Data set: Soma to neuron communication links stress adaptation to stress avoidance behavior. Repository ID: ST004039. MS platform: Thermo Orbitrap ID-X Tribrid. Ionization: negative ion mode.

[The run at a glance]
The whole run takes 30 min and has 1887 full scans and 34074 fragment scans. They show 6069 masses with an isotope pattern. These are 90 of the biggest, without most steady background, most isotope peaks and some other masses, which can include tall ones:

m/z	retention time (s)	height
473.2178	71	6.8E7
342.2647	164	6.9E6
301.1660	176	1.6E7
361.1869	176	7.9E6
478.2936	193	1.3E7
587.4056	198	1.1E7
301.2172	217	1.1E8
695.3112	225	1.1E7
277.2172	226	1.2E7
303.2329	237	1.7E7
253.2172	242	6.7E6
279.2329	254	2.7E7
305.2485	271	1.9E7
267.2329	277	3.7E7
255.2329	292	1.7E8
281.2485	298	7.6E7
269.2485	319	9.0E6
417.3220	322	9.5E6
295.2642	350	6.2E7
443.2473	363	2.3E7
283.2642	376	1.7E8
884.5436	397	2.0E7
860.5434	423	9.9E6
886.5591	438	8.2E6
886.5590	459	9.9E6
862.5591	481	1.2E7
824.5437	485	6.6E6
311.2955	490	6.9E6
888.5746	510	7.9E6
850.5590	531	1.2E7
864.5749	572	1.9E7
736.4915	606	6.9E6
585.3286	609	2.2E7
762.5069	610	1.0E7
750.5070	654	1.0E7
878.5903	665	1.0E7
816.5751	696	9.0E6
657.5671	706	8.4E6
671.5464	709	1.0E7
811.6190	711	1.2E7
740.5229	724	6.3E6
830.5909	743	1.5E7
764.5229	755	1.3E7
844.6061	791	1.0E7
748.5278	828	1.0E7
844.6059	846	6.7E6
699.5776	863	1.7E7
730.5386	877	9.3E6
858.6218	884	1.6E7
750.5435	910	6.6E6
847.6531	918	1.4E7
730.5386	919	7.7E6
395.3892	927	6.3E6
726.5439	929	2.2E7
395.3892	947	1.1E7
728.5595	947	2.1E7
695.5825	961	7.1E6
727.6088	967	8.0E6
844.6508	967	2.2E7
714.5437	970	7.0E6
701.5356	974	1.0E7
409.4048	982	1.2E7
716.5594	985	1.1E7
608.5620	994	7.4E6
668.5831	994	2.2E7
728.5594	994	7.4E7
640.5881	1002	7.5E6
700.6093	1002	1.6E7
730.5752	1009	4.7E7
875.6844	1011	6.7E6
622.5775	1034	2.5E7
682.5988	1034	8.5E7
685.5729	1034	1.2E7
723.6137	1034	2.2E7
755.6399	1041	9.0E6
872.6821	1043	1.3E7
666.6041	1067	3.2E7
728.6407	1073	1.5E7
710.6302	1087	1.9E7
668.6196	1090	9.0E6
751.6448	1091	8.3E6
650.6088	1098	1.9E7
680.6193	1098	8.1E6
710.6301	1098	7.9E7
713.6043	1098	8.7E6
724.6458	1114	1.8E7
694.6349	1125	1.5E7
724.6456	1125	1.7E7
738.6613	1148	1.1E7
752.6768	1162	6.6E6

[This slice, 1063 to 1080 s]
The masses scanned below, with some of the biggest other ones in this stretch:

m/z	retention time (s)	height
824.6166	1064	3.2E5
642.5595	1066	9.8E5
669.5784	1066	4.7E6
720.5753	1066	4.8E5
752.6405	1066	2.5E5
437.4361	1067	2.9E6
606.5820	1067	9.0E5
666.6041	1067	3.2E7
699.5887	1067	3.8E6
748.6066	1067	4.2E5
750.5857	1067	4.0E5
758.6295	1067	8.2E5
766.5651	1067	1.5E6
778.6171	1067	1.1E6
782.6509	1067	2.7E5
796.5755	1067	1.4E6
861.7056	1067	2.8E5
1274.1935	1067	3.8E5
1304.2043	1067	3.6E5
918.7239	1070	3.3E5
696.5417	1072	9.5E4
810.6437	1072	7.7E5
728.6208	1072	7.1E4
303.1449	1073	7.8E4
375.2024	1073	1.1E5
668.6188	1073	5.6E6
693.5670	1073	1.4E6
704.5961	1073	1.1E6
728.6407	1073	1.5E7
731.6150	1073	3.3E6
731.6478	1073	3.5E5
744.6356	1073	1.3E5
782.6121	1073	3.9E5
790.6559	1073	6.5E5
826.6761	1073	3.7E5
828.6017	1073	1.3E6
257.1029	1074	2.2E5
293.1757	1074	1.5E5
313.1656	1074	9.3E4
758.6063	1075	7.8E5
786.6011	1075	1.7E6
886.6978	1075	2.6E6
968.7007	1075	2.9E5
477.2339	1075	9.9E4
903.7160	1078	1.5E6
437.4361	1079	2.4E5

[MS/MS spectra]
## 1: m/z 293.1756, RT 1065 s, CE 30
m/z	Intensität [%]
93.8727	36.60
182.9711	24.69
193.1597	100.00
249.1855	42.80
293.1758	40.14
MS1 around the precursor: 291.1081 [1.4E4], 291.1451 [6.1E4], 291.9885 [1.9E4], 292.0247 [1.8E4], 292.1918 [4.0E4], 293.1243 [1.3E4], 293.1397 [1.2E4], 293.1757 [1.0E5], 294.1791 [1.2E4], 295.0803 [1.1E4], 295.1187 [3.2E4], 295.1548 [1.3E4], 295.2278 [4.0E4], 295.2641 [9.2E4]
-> C17H25O4-; most likely C17H26O4 as [M-H]-. No structure assigned.
Fragment ions: 193.1597 C13H21O-; 249.1855 C16H25O2- loss of CO2; 293.1758 C17H25O4- precursor

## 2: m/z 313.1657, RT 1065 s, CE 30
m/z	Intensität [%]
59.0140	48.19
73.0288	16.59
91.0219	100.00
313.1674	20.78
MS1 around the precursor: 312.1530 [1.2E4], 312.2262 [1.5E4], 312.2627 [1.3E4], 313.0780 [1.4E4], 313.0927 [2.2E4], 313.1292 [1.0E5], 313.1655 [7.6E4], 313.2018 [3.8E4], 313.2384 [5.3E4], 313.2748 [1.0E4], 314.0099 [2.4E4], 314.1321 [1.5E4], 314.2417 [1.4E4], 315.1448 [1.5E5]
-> Ion formula probably C16H25O6-. A better scan would help confirm this. Some main peaks are unassigned, so the spectrum may be mixed. The spectrum may be mixed.

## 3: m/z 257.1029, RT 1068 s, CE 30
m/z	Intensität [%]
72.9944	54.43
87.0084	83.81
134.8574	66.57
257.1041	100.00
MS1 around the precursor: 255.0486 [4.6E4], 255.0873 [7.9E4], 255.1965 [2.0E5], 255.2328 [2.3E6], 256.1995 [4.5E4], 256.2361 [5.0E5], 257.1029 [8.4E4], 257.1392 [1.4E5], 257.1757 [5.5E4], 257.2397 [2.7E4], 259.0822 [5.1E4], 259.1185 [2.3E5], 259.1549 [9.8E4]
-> Ion formula probably C12H17O6-. The spectrum may be mixed.

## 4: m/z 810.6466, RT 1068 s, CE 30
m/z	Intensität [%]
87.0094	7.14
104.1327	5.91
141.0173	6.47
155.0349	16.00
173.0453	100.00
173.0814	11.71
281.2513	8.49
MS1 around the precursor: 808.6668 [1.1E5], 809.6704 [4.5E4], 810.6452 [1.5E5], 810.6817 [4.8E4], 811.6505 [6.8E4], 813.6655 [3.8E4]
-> No annotation.

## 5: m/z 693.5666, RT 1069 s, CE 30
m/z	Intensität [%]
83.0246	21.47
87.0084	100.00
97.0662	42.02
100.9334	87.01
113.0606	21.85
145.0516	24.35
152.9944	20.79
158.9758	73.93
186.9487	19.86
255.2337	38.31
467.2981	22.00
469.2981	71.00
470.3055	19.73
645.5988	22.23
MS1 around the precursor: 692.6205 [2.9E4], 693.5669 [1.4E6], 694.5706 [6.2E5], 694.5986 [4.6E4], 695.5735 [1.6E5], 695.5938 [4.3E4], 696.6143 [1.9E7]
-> Not annotated.

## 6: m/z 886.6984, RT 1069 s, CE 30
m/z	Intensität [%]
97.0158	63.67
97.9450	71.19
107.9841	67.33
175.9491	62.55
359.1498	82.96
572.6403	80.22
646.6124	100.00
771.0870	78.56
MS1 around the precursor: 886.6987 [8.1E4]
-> A weak lead: HexCer 42:1;O3, C48H93NO9, [M+CH3COO]-.

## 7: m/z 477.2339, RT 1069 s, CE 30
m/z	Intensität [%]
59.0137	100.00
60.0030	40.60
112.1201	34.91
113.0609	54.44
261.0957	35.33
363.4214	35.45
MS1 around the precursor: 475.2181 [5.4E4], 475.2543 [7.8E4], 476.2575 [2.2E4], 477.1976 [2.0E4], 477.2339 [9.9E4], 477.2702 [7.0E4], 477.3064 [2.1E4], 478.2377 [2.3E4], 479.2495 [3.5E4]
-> Ion formula probably C22H37O11-. A better scan would help confirm this. The spectrum may be mixed.
Fragment ions: 59.0137 C2H3O2-; 113.0609 C6H9O2-

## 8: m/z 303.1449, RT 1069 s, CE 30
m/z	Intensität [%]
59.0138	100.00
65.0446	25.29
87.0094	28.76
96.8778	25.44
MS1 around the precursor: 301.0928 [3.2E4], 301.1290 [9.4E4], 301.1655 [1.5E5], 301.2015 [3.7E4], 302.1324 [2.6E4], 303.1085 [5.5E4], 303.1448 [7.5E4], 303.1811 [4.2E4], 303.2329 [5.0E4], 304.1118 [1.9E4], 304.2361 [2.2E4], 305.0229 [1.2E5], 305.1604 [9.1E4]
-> Ion formula probably C14H23O7-. The spectrum may be mixed.
Fragment ions: 59.0138 C2H3O2-; 87.0094 C3H3O3-

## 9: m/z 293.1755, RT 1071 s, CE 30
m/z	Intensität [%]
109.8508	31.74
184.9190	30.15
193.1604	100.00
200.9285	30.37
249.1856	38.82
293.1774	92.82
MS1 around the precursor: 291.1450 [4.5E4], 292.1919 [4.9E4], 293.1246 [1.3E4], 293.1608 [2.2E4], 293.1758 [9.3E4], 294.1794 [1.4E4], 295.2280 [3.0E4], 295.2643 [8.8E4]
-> C17H25O4-; most likely C17H26O4 as [M-H]-. No structure assigned.
Fragment ions: 193.1604 C13H21O-; 249.1856 C16H25O2- loss of CO2; 293.1774 C17H25O4- precursor

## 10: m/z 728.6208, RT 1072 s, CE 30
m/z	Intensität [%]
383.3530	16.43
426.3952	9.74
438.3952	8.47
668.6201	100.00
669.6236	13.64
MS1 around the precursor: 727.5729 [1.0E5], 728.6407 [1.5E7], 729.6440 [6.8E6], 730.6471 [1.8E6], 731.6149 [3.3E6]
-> Candidate ion formulas, none certain: C46H82NO5-, score 0.23.

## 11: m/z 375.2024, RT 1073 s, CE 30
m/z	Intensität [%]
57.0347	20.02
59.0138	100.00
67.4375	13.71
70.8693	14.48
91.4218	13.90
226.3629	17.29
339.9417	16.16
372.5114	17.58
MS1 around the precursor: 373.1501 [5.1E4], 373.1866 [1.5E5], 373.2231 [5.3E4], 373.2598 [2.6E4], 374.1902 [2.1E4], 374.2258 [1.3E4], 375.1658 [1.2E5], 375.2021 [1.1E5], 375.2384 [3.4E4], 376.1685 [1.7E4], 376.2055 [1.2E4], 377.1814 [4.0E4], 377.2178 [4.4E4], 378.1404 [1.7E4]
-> Ion formula probably C18H31O8-. The spectrum may be mixed.
Fragment ions: 57.0347 C3H5O-; 59.0138 C2H3O2-

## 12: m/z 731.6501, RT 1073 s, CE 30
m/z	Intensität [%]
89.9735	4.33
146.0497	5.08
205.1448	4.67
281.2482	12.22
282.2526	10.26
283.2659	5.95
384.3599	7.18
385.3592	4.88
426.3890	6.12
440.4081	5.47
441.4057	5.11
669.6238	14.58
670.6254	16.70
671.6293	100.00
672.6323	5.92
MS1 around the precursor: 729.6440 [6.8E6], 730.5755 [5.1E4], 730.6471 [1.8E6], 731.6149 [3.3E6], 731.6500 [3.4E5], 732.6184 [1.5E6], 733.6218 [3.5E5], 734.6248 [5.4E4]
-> Candidate ion formulas, none certain: C42H87N2O7-, score 0.25. Precursor loses C2H4O2 to 671.6293. The spectrum may be mixed.

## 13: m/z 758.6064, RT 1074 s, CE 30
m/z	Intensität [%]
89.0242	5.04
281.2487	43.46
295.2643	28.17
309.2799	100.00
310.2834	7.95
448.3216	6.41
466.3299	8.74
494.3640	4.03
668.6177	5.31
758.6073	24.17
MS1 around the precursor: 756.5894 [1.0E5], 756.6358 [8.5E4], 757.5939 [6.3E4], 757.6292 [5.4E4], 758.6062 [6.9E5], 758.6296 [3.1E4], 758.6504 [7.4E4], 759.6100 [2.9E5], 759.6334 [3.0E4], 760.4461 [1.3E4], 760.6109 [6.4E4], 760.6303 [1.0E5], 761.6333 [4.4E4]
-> Likely the lipid PE O-38:1 (C43H86NO7P, [M-H]-).
Fragment ions: 89.0242 C3H5O3-; 281.2487 C18H33O2-; 295.2643 C19H35O2-; 309.2799 C20H37O2-; 466.3299 C23H49NO6P-; 758.6073 C43H85NO7P- precursor

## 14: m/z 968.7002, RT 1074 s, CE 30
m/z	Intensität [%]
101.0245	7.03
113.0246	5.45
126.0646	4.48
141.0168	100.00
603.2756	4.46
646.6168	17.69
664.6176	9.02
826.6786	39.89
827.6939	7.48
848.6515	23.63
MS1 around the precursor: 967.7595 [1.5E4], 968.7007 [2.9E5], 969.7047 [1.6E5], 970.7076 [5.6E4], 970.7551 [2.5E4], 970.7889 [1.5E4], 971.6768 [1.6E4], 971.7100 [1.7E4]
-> No annotation.

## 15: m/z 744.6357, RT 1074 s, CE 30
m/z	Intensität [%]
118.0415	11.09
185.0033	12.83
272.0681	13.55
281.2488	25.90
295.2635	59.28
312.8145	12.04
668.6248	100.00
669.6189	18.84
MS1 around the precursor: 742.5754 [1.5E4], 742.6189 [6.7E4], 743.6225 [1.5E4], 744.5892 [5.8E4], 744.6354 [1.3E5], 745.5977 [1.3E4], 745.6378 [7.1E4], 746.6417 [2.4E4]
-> Ion formula probably C43H86NO8-. This ion alone may not settle the call.

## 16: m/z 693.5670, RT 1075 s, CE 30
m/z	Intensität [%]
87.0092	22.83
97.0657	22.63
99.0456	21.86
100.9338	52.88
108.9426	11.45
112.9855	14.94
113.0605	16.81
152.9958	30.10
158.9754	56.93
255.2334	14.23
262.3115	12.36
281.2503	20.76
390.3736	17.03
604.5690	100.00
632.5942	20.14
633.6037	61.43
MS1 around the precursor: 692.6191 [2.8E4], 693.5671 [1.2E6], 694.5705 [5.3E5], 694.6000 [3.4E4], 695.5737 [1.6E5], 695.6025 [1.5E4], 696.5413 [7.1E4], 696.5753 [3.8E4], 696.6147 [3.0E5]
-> Ion formula probably C42H77O7-. Some main peaks are unassigned, so the spectrum may be mixed.

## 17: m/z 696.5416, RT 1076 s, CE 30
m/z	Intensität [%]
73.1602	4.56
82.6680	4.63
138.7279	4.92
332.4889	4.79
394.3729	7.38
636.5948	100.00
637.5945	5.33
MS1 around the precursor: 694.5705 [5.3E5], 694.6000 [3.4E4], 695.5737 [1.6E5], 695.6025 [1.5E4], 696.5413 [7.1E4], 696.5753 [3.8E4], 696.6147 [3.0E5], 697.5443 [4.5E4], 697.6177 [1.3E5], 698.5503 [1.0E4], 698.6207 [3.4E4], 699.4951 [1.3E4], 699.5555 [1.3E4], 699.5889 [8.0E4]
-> Reads as inorganic or metal-containing ion. The spectrum may be mixed.

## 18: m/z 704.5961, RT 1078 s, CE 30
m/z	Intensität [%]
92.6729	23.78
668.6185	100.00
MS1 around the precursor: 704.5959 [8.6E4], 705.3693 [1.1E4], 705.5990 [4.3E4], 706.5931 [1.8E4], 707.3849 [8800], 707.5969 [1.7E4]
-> Likely the lipid Cer 41:0;O4 (C41H83NO5, [M+Cl]-). This ion alone may not settle the call.
Fragment ions: 668.6185 C41H82NO5- loss of HCl

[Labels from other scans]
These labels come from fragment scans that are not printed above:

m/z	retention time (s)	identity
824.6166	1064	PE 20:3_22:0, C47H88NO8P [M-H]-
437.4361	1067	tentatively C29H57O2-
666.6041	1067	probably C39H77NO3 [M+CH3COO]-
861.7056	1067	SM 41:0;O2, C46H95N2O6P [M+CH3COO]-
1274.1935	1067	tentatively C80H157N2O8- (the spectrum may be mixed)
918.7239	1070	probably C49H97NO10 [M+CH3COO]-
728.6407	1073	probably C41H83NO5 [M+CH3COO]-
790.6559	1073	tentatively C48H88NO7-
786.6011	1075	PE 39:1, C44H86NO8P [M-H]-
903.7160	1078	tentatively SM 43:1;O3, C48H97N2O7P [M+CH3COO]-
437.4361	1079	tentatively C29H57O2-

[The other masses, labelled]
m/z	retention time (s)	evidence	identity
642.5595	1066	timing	probably [M+Cl]- of the molecule that gives 666.6041 (C39H77NO3)
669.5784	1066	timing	probably [M+NO3]- of the molecule that gives 666.6041 (C39H77NO3)
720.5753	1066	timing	probably [M+CF3COO]- of the molecule that gives 666.6041 (C39H77NO3)
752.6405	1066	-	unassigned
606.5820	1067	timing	probably [M-H]- of the molecule that gives 666.6041 (C39H77NO3)
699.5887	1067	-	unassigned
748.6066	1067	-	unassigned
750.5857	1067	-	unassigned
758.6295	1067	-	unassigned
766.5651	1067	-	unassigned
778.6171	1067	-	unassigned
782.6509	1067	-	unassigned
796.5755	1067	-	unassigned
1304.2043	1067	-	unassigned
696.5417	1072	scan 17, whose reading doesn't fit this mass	unassigned
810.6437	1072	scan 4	unassigned
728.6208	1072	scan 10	unassigned
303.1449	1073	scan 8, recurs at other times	tentatively C14H23O7- (the spectrum may be mixed) (perhaps background, or a peak's tail)
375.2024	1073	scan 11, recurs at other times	tentatively C18H31O8- (the spectrum may be mixed) (perhaps background, or a peak's tail)
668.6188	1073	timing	probably [M-H]- of the molecule that gives 704.5961 (likely Cer 41:0;O4)
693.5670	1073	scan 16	tentatively C42H77O7- (the spectrum may be mixed)
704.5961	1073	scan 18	likely Cer 41:0;O4, C41H83NO5 [M+Cl]-
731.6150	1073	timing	probably [M+NO3]- of the molecule that gives 704.5961 (likely Cer 41:0;O4)
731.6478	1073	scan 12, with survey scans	probably an isotope peak of 728.6407
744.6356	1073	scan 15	tentatively C43H86NO8-
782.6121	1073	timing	probably [M+CF3COO]- of the molecule that gives 704.5961 (likely Cer 41:0;O4)
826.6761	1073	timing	probably [M-H]- of the molecule that gives 886.6978 (tentatively HexCer 42:1;O3)
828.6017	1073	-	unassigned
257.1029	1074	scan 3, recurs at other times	tentatively C12H17O6- (the spectrum may be mixed) (perhaps background, or a peak's tail)
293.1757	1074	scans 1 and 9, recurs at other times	probably C17H26O4 [M-H]- (perhaps background, or a peak's tail)
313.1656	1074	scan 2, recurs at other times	tentatively C16H25O6- (the spectrum may be mixed) (perhaps background, or a peak's tail)
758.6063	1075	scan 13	likely PE O-38:1, C43H86NO7P [M-H]-
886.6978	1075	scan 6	tentatively HexCer 42:1;O3, C48H93NO9 [M+CH3COO]-
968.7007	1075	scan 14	unassigned
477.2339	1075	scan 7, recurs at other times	tentatively C22H37O11- (the spectrum may be mixed) (perhaps background, or a peak's tail)

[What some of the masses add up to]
- At 1067 s, 5 masses probably come from one molecule, C39H77NO3: 666.6041 [M+CH3COO]-, 606.5820 [M-H]-, 642.5595 [M+Cl]-, 669.5784 [M+NO3]- and 720.5753 [M+CF3COO]-.
- At 1073 s, 4 masses probably come from one molecule, likely Cer 41:0;O4 (C41H83NO5): 704.5961 [M+Cl]-, 668.6188 [M-H]-, 731.6150 [M+NO3]- and 782.6121 [M+CF3COO]-.
- At 1075 s, 2 masses probably come from one molecule, tentatively HexCer 42:1;O3 (C48H93NO9): 886.6978 [M+CH3COO]- and 826.6761 [M-H]-.